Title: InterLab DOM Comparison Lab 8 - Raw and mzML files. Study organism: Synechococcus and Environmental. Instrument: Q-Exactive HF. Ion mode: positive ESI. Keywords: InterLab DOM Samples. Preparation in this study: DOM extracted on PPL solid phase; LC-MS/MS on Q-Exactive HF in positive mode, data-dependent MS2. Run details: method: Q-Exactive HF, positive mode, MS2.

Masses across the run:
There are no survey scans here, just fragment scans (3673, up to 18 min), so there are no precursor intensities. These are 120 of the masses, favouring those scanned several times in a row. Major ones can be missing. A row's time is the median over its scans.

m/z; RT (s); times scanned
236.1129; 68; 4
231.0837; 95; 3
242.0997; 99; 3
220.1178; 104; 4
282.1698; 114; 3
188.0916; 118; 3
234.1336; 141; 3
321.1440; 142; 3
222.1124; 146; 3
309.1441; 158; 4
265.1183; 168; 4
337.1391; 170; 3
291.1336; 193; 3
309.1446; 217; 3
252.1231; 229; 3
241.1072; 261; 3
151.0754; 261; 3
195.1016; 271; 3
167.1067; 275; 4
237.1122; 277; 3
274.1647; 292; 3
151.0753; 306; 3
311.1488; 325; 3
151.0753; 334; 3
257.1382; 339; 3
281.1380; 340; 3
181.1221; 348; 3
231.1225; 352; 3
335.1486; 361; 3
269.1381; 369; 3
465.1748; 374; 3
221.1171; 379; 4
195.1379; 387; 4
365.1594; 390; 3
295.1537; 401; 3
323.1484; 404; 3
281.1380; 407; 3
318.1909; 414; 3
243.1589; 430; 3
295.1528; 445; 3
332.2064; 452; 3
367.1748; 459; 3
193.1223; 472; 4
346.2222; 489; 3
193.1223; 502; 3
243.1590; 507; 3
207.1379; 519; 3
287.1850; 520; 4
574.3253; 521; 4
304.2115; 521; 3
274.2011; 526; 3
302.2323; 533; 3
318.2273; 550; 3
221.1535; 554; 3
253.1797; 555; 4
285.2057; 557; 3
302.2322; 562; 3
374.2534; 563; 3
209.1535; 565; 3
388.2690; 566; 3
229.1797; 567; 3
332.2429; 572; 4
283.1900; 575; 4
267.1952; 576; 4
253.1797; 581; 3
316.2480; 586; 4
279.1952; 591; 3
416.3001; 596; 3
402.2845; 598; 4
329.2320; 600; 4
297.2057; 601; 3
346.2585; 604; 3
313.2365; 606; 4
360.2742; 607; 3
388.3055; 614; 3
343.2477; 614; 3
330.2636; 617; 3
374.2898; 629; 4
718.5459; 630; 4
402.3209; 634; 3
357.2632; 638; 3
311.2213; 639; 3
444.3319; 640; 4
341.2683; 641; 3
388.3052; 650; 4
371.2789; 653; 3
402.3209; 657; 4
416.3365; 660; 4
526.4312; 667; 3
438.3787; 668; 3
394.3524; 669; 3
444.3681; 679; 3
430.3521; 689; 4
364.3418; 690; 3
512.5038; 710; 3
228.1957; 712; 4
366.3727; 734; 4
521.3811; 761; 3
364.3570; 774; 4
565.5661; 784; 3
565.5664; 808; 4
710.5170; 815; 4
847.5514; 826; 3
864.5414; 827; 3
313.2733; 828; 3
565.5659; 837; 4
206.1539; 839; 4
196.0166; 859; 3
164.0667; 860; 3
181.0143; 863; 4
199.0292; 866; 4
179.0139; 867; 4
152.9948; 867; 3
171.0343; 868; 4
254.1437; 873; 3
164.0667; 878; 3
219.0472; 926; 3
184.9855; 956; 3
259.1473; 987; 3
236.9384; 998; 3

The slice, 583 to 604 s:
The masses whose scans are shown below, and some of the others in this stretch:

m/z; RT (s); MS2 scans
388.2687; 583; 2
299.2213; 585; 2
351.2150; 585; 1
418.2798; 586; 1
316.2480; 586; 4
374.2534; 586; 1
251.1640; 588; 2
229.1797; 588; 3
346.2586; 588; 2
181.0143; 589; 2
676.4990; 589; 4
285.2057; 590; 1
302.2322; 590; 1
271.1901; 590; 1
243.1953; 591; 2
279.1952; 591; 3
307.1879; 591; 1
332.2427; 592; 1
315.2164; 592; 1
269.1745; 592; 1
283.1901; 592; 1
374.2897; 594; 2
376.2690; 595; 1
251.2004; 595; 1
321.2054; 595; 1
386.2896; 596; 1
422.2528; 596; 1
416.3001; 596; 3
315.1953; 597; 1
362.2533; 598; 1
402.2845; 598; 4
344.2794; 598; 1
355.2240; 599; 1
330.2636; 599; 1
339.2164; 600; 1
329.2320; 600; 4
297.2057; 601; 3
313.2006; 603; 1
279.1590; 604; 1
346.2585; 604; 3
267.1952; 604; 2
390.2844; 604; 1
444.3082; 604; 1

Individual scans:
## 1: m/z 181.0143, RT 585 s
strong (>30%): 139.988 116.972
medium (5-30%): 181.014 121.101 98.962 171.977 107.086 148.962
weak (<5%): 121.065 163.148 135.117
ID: Reads as inorganic or metal-containing ion. Estimated probability 0.80.

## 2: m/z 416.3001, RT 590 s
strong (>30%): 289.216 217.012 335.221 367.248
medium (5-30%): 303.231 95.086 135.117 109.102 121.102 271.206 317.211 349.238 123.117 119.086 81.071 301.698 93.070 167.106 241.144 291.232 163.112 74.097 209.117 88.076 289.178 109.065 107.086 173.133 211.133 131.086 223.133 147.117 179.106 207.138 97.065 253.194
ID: Ion C22H42NO6+, likely [M+NH4]+ of C22H38O6; structure open. This scan alone may not settle the call. Estimated probability 0.91.
Peak formulas, by exact mass: 367.248 = C21H35O5+; 349.238 = C21H33O4+; 317.211 = C20H29O3+; 291.232 = C19H31O2+; 271.206 = C19H27O+; 241.144 = C13H21O4+; 223.133 = C13H19O3+; 211.133 = C12H19O3+; 209.117 = C12H17O3+; 207.138 = C13H19O2+; 179.106 = C11H15O2+; 173.133 = C13H17+; 167.106 = C10H15O2+; 163.112 = C11H15O+; 147.117 = C11H15+; 135.117 = C10H15+; 131.086 = C10H11+; 123.117 = C9H15+; 121.102 = C9H13+; 119.086 = C9H11+; 109.102 = C8H13+; 109.065 = C7H9O+; 107.086 = C8H11+; 97.065 = C6H9O+; 95.086 = C7H11+; 93.070 = C7H9+; 81.071 = C6H9+

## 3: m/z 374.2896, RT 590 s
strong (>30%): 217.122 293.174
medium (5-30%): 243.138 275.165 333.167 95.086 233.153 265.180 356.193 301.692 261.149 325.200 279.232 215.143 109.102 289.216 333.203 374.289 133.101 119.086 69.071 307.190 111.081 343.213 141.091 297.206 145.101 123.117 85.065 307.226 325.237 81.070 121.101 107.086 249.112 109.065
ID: Composition C20H40NO5+; not identified further. This scan alone may not settle the call. Some main peaks are unassigned, so the spectrum may be mixed.

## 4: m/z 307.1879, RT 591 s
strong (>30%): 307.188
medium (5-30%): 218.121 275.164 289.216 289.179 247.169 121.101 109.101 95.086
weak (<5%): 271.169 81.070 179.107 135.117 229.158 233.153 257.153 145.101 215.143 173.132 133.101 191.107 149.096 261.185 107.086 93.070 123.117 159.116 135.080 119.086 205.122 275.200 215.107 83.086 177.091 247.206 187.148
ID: Ion C16H28NaO4+, likely [M+Na]+ of C16H28O4; structure open. This scan alone may not settle the call. Estimated probability 0.82.
Peak formulas, by exact mass: 307.188 = C16H28NaO4+ (precursor); 247.169 = C16H23O2+; 229.158 = C16H21O+; 215.143 = C15H19O+; 205.122 = C13H17O2+; 187.148 = C14H19+; 179.107 = C11H15O2+; 173.132 = C13H17+; 159.116 = C12H15+; 149.096 = C10H13O+; 145.101 = C11H13+; 135.117 = C10H15+; 135.080 = C9H11O+; 133.101 = C10H13+; 123.117 = C9H15+; 121.101 = C9H13+; 119.086 = C9H11+; 109.101 = C8H13+; 107.086 = C8H11+; 95.086 = C7H11+; 93.070 = C7H9+; 83.086 = C6H11+; 81.070 = C6H9+

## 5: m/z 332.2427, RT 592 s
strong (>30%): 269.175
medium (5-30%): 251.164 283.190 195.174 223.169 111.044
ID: Composition C17H34NO5+; not identified further. Estimated probability 1.00.
Peak formulas, by exact mass: 283.190 = C16H27O4+; 269.175 = C15H25O4+; 251.164 = C15H23O3+; 223.169 = C14H23O2+; 195.174 = C13H23O+; 111.044 = C6H7O2+

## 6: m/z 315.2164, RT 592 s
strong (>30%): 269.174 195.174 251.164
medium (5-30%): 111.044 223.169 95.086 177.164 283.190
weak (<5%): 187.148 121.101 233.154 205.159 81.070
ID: Ion C17H31O5+, likely [M+H]+ of C17H30O5; structure open. Estimated probability 0.87.
Peak formulas, by exact mass: 269.174 = C15H25O4+ (loss of C2H6O); 251.164 = C15H23O3+; 233.154 = C15H21O2+; 223.169 = C14H23O2+ (loss of C3H8O3); 205.159 = C14H21O+; 195.174 = C13H23O+; 187.148 = C14H19+; 177.164 = C13H21+; 121.101 = C9H13+; 111.044 = C6H7O2+; 95.086 = C7H11+; 81.070 = C6H9+

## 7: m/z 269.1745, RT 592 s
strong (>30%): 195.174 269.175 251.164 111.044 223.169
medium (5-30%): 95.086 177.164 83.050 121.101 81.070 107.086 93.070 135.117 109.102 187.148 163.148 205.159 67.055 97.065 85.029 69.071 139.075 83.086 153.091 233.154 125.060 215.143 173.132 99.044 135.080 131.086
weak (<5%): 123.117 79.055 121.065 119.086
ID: Composition C15H25O4+; not identified further. Estimated probability 0.99.
Peak formulas, by exact mass: 269.175 = C15H25O4+ (precursor); 251.164 = C15H23O3+ (loss of H2O); 233.154 = C15H21O2+ (loss of 2 H2O); 223.169 = C14H23O2+ (loss of CH2O2); 215.143 = C15H19O+ (loss of 3 H2O); 205.159 = C14H21O+ (loss of CH2O2 + H2O); 195.174 = C13H23O+ (loss of C2H2O3); 187.148 = C14H19+; 177.164 = C13H21+ (loss of C2H4O4); 173.132 = C13H17+; 163.148 = C12H19+; 153.091 = C9H13O2+; 139.075 = C8H11O2+; 135.117 = C10H15+; 135.080 = C9H11O+; 131.086 = C10H11+; 125.060 = C7H9O2+; 123.117 = C9H15+; 121.101 = C9H13+; 121.065 = C8H9O+; 119.086 = C9H11+; 111.044 = C6H7O2+; 109.102 = C8H13+; 107.086 = C8H11+; 99.044 = C5H7O2+; 97.065 = C6H9O+; 95.086 = C7H11+; 93.070 = C7H9+; 85.029 = C4H5O2+; 83.086 = C6H11+; 83.050 = C5H7O+; 81.070 = C6H9+; 79.055 = C6H7+; 69.071 = C5H9+; 67.055 = C5H7+

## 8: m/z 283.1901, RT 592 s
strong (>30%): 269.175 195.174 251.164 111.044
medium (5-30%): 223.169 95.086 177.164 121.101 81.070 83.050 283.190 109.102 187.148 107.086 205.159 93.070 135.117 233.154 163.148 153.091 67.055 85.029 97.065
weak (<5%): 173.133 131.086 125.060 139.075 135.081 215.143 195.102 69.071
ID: Composition C16H27O4+; not identified further. Estimated probability 0.99.
Peak formulas, by exact mass: 283.190 = C16H27O4+ (precursor); 269.175 = C15H25O4+ (loss of CH2); 251.164 = C15H23O3+ (loss of CH4O); 233.154 = C15H21O2+; 223.169 = C14H23O2+ (loss of C2H4O2); 215.143 = C15H19O+; 205.159 = C14H21O+ (loss of C2H6O3); 195.174 = C13H23O+ (loss of C3H4O3); 195.102 = C11H15O3+ (loss of C5H12O); 187.148 = C14H19+; 177.164 = C13H21+; 173.133 = C13H17+; 163.148 = C12H19+; 153.091 = C9H13O2+; 139.075 = C8H11O2+; 135.117 = C10H15+; 135.081 = C9H11O+; 131.086 = C10H11+; 125.060 = C7H9O2+; 121.101 = C9H13+; 111.044 = C6H7O2+; 109.102 = C8H13+; 107.086 = C8H11+; 97.065 = C6H9O+; 95.086 = C7H11+; 93.070 = C7H9+; 85.029 = C4H5O2+; 83.050 = C5H7O+; 81.070 = C6H9+; 69.071 = C5H9+; 67.055 = C5H7+

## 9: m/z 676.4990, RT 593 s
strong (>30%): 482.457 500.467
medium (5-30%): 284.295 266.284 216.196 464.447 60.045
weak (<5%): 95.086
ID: Ion C36H70NO10+, likely [M+H]+ of C36H69NO10; structure open. Estimated probability 0.96.
Peak formulas, by exact mass: 500.467 = C30H62NO4+; 482.457 = C30H60NO3+; 464.447 = C30H58NO2+; 284.295 = C18H38NO+; 266.284 = C18H36N+; 216.196 = C12H26NO2+; 95.086 = C7H11+; 60.045 = C2H6NO+
Structure candidates for C36H69NO10 [M+H]+, most likely first: CCCCCCCCCCCCCCCC(O)C(COC1OC(C(=O)O)C(O)C(O)C1O)NC(=O)C(O)CCCCCCCCCC (in silico): 19%; not listed: 81%

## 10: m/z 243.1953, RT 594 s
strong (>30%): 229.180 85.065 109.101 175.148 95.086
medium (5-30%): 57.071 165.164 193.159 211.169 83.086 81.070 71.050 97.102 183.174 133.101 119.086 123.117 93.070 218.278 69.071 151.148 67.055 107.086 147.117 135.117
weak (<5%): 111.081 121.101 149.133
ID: Ion C14H27O3+, likely [M+H]+ of C14H26O3; structure open. Estimated probability 0.99.
Peak formulas, by exact mass: 229.180 = C13H25O3+ (loss of CH2); 211.169 = C13H23O2+ (loss of CH4O); 193.159 = C13H21O+; 183.174 = C12H23O+ (loss of C2H4O2); 175.148 = C13H19+; 165.164 = C12H21+ (loss of C2H6O3); 151.148 = C11H19+ (loss of C3H8O3); 149.133 = C11H17+; 147.117 = C11H15+; 133.101 = C10H13+; 123.117 = C9H15+; 121.101 = C9H13+; 119.086 = C9H11+; 111.081 = C7H11O+; 109.101 = C8H13+; 107.086 = C8H11+; 97.102 = C7H13+; 95.086 = C7H11+; 93.070 = C7H9+; 85.065 = C5H9O+; 83.086 = C6H11+; 81.070 = C6H9+; 71.050 = C4H7O+; 69.071 = C5H9+; 67.055 = C5H7+; 57.071 = C4H9+
Structure candidates for C14H26O3 [M+H]+, most likely first: methyl 11-oxotridecanoate, CCC(=O)CCCCCCCCCC(=O)OC: 14%; not listed: 86%

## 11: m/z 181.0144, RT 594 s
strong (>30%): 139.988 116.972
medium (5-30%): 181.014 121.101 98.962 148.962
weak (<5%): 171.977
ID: Reads as inorganic or metal-containing ion. Estimated probability 0.80.

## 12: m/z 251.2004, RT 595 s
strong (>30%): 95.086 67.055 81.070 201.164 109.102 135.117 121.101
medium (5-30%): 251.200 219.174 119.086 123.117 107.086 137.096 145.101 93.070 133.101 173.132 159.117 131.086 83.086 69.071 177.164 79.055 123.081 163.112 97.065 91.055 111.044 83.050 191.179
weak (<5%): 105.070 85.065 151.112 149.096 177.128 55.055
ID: Tentatively the lipid FA 15:3 methyl ester (C16H26O2, [M+H]+). Estimated probability 0.60.
Peak formulas, by exact mass: 251.200 = C16H27O2+ (precursor); 219.174 = C15H23O+ (loss of CH4O); 201.164 = C15H21+; 191.179 = C14H23+ (loss of C2H4O2); 177.164 = C13H21+ (loss of C3H6O2); 177.128 = C12H17O+ (loss of C4H10O); 173.132 = C13H17+; 163.112 = C11H15O+ (loss of C5H12O); 151.112 = C10H15O+; 149.096 = C10H13O+; 137.096 = C9H13O+; 135.117 = C10H15+; 133.101 = C10H13+; 131.086 = C10H11+; 123.117 = C9H15+; 123.081 = C8H11O+; 121.101 = C9H13+; 119.086 = C9H11+; 111.044 = C6H7O2+; 109.102 = C8H13+; 107.086 = C8H11+; 105.070 = C8H9+; 97.065 = C6H9O+; 95.086 = C7H11+; 93.070 = C7H9+; 91.055 = C7H7+; 85.065 = C5H9O+; 83.086 = C6H11+; 83.050 = C5H7O+; 81.070 = C6H9+; 79.055 = C6H7+; 69.071 = C5H9+; 67.055 = C5H7+; 55.055 = C4H7+

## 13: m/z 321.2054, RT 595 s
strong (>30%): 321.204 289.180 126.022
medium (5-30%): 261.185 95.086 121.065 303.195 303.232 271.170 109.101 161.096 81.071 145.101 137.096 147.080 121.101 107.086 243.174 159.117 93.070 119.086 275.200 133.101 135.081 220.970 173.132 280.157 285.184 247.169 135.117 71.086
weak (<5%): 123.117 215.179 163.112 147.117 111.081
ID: Mass differences fit H2O to 303.195, CH4O to 289.180, CH2O2 to 275.200, C2H4O2 to 261.185. Low-mass fragments fit 161.096 C11H13O+, 159.117 C12H15+, 147.080 C10H11O+, 145.101 C11H13+, 137.096 C9H13O+, 135.117 C10H15+, 135.081 C9H11O+, 133.101 C10H13+, 123.117 C9H15+, 121.101 C9H13+, 121.065 C8H9O+, 119.086 C9H11+, 111.081 C7H11O+, 109.101 C8H13+, 107.086 C8H11+, 95.086 C7H11+, 93.070 C7H9+, 81.071 C6H9+, 71.086 C5H11+.

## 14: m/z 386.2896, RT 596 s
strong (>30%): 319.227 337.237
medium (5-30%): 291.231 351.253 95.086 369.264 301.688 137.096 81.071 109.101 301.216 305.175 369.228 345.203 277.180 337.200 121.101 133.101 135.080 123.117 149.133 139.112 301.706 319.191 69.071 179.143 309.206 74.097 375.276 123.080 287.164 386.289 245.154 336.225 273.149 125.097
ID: Ion C21H40NO5+, likely [M+NH4]+ of C21H36O5; structure open. Estimated probability 0.99.
Peak formulas, by exact mass: 386.289 = C21H40NO5+ (precursor); 369.264 = C21H37O5+ (loss of NH3); 351.253 = C21H35O4+ (loss of H2O + NH3); 319.227 = C20H31O3+; 301.216 = C20H29O2+; 179.143 = C12H19O+; 149.133 = C11H17+; 139.112 = C9H15O+; 137.096 = C9H13O+; 135.080 = C9H11O+; 133.101 = C10H13+; 125.097 = C8H13O+; 123.117 = C9H15+; 123.080 = C8H11O+; 121.101 = C9H13+; 109.101 = C8H13+; 95.086 = C7H11+; 81.071 = C6H9+; 69.071 = C5H9+

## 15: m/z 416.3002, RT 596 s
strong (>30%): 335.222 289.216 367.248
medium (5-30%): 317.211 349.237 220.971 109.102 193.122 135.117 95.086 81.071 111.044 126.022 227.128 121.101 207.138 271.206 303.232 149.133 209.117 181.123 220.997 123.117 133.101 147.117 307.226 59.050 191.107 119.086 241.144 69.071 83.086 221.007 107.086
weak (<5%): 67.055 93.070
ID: Ion C22H42NO6+, likely [M+NH4]+ of C22H38O6; structure open. Estimated probability 0.94.
Peak formulas, by exact mass: 367.248 = C21H35O5+; 349.237 = C21H33O4+; 335.222 = C20H31O4+; 303.232 = C20H31O2+; 289.216 = C19H29O2+; 271.206 = C19H27O+; 241.144 = C13H21O4+; 227.128 = C12H19O4+; 209.117 = C12H17O3+; 207.138 = C13H19O2+; 193.122 = C12H17O2+; 191.107 = C12H15O2+; 181.123 = C11H17O2+; 149.133 = C11H17+; 147.117 = C11H15+; 135.117 = C10H15+; 133.101 = C10H13+; 123.117 = C9H15+; 121.101 = C9H13+; 119.086 = C9H11+; 111.044 = C6H7O2+; 109.102 = C8H13+; 107.086 = C8H11+; 95.086 = C7H11+; 93.070 = C7H9+; 83.086 = C6H11+; 81.071 = C6H9+; 69.071 = C5H9+; 67.055 = C5H7+; 59.050 = C3H7O+

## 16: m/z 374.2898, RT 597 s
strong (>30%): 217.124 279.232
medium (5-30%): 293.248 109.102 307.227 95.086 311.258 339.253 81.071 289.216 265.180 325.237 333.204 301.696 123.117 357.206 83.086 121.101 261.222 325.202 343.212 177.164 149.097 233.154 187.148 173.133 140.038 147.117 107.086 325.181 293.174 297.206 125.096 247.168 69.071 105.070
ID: Ion C20H40NO5+, likely [M+NH4]+ of C20H36O5; structure open. Estimated probability 0.85.
Peak formulas, by exact mass: 311.258 = C19H35O3+ (loss of CH5NO2); 307.227 = C19H31O3+; 297.206 = C17H29O4+; 293.248 = C19H33O2+; 289.216 = C19H29O2+; 279.232 = C18H31O2+; 261.222 = C18H29O+; 187.148 = C14H19+; 177.164 = C13H21+; 173.133 = C13H17+; 149.097 = C10H13O+; 147.117 = C11H15+; 125.096 = C8H13O+; 123.117 = C9H15+; 121.101 = C9H13+; 109.102 = C8H13+; 107.086 = C8H11+; 105.070 = C8H9+; 95.086 = C7H11+; 83.086 = C6H11+; 81.071 = C6H9+; 69.071 = C5H9+

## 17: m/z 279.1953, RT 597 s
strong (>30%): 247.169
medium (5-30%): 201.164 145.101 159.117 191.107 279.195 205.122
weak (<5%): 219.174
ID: Composition C17H27O3+; not identified further. Estimated probability 1.00.
Peak formulas, by exact mass: 279.195 = C17H27O3+ (precursor); 247.169 = C16H23O2+ (loss of CH4O); 219.174 = C15H23O+ (loss of C2H4O2); 205.122 = C13H17O2+ (loss of C4H10O); 201.164 = C15H21+ (loss of C2H6O3); 191.107 = C12H15O2+ (loss of C5H12O); 159.117 = C12H15+; 145.101 = C11H13+

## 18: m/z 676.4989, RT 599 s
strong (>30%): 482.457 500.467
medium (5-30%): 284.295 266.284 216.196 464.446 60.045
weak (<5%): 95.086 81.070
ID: Ion C36H70NO10+, likely [M+H]+ of C36H69NO10; structure open. Estimated probability 0.96.
Peak formulas, by exact mass: 500.467 = C30H62NO4+; 482.457 = C30H60NO3+; 464.446 = C30H58NO2+; 284.295 = C18H38NO+; 266.284 = C18H36N+; 216.196 = C12H26NO2+; 95.086 = C7H11+; 81.070 = C6H9+; 60.045 = C2H6NO+
Structure candidates for C36H69NO10 [M+H]+, most likely first: CCCCCCCCCCCCCCCC(O)C(COC1OC(C(=O)O)C(O)C(O)C1O)NC(=O)C(O)CCCCCCCCCC (in silico): 19%; not listed: 81%

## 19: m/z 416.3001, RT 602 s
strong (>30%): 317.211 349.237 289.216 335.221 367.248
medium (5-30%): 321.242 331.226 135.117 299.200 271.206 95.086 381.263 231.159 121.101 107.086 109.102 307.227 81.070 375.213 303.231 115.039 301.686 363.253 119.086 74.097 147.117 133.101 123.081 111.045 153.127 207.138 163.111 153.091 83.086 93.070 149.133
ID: Ion C22H42NO6+, likely [M+NH4]+ of C22H38O6; structure open. Estimated probability 0.97.
Peak formulas, by exact mass: 381.263 = C22H37O5+ (loss of H2O + NH3); 367.248 = C21H35O5+; 363.253 = C22H35O4+ (loss of 2 H2O + NH3); 349.237 = C21H33O4+; 317.211 = C20H29O3+; 307.227 = C19H31O3+; 299.200 = C20H27O2+; 271.206 = C19H27O+; 231.159 = C12H23O4+; 207.138 = C13H19O2+; 163.111 = C11H15O+; 153.127 = C10H17O+; 153.091 = C9H13O2+; 149.133 = C11H17+; 147.117 = C11H15+; 135.117 = C10H15+; 133.101 = C10H13+; 123.081 = C8H11O+; 121.101 = C9H13+; 119.086 = C9H11+; 115.039 = C5H7O3+; 111.045 = C6H7O2+; 109.102 = C8H13+; 107.086 = C8H11+; 95.086 = C7H11+; 93.070 = C7H9+; 83.086 = C6H11+; 81.070 = C6H9+

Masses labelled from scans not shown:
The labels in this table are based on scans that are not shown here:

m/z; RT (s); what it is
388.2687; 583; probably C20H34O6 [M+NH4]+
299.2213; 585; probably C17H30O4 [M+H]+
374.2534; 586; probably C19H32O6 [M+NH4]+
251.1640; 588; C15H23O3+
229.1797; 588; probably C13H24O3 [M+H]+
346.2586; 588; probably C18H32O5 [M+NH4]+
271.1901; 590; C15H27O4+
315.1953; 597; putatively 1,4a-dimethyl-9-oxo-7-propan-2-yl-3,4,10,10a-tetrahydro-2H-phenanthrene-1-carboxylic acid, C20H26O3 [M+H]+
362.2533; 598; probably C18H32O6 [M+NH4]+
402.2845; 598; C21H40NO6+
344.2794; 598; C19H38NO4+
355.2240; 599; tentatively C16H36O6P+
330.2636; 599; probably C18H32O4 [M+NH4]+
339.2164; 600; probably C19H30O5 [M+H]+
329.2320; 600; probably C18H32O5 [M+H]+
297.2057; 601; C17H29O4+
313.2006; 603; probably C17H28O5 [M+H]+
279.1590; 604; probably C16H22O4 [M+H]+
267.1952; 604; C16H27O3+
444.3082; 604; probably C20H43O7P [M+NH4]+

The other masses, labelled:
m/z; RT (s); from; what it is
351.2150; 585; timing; probably [M+Na]+ of the molecule that gives 346.2586 (C18H32O5)
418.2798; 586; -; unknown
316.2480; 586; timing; probably [M+NH4]+ of the molecule that gives 299.2213 (C17H30O4)
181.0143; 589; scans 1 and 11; probably an inorganic or metal-containing ion
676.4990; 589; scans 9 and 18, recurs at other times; probably C36H69NO10 [M+H]+ (perhaps background, or a peak's tail)
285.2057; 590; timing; probably [M+H]+ of the molecule that gives 307.1879 (C16H28O4)
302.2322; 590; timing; probably [M+NH4]+ of the molecule that gives 307.1879 (C16H28O4)
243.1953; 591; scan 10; probably C14H26O3 [M+H]+
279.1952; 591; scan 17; C17H27O3+
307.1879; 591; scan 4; probably C16H28O4 [M+Na]+
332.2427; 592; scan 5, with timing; probably [M+NH4]+ of the molecule that gives 315.2164 (C17H30O5)
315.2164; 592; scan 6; probably C17H30O5 [M+H]+
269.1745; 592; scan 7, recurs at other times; C15H25O4+ (perhaps background, or a peak's tail)
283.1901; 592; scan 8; C16H27O4+
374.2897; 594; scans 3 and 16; probably C20H36O5 [M+NH4]+
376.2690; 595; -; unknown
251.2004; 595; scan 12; tentatively FA 15:3 methyl ester, C16H26O2 [M+H]+
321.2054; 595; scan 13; unknown
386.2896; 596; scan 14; probably C21H36O5 [M+NH4]+
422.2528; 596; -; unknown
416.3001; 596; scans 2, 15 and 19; probably C22H38O6 [M+NH4]+
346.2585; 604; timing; probably [M+NH4]+ of the molecule that gives 329.2320 (C18H32O5)
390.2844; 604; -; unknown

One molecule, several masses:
- At 585 s, 2 masses probably come from one molecule, C17H30O4: 299.2213 [M+H]+ and 316.2480 [M+NH4]+.
- At 588 s, 2 masses probably come from one molecule, C18H32O5: 346.2586 [M+NH4]+ and 351.2150 [M+Na]+.
- At 591 s, 3 masses probably come from one molecule, C16H28O4: 307.1879 [M+Na]+, 285.2057 [M+H]+ and 302.2322 [M+NH4]+.
- At 592 s, 2 masses probably come from one molecule, C17H30O5: 315.2164 [M+H]+ and 332.2427 [M+NH4]+.
- At 600 s, 2 masses probably come from one molecule, C18H32O5: 329.2320 [M+H]+ and 346.2585 [M+NH4]+.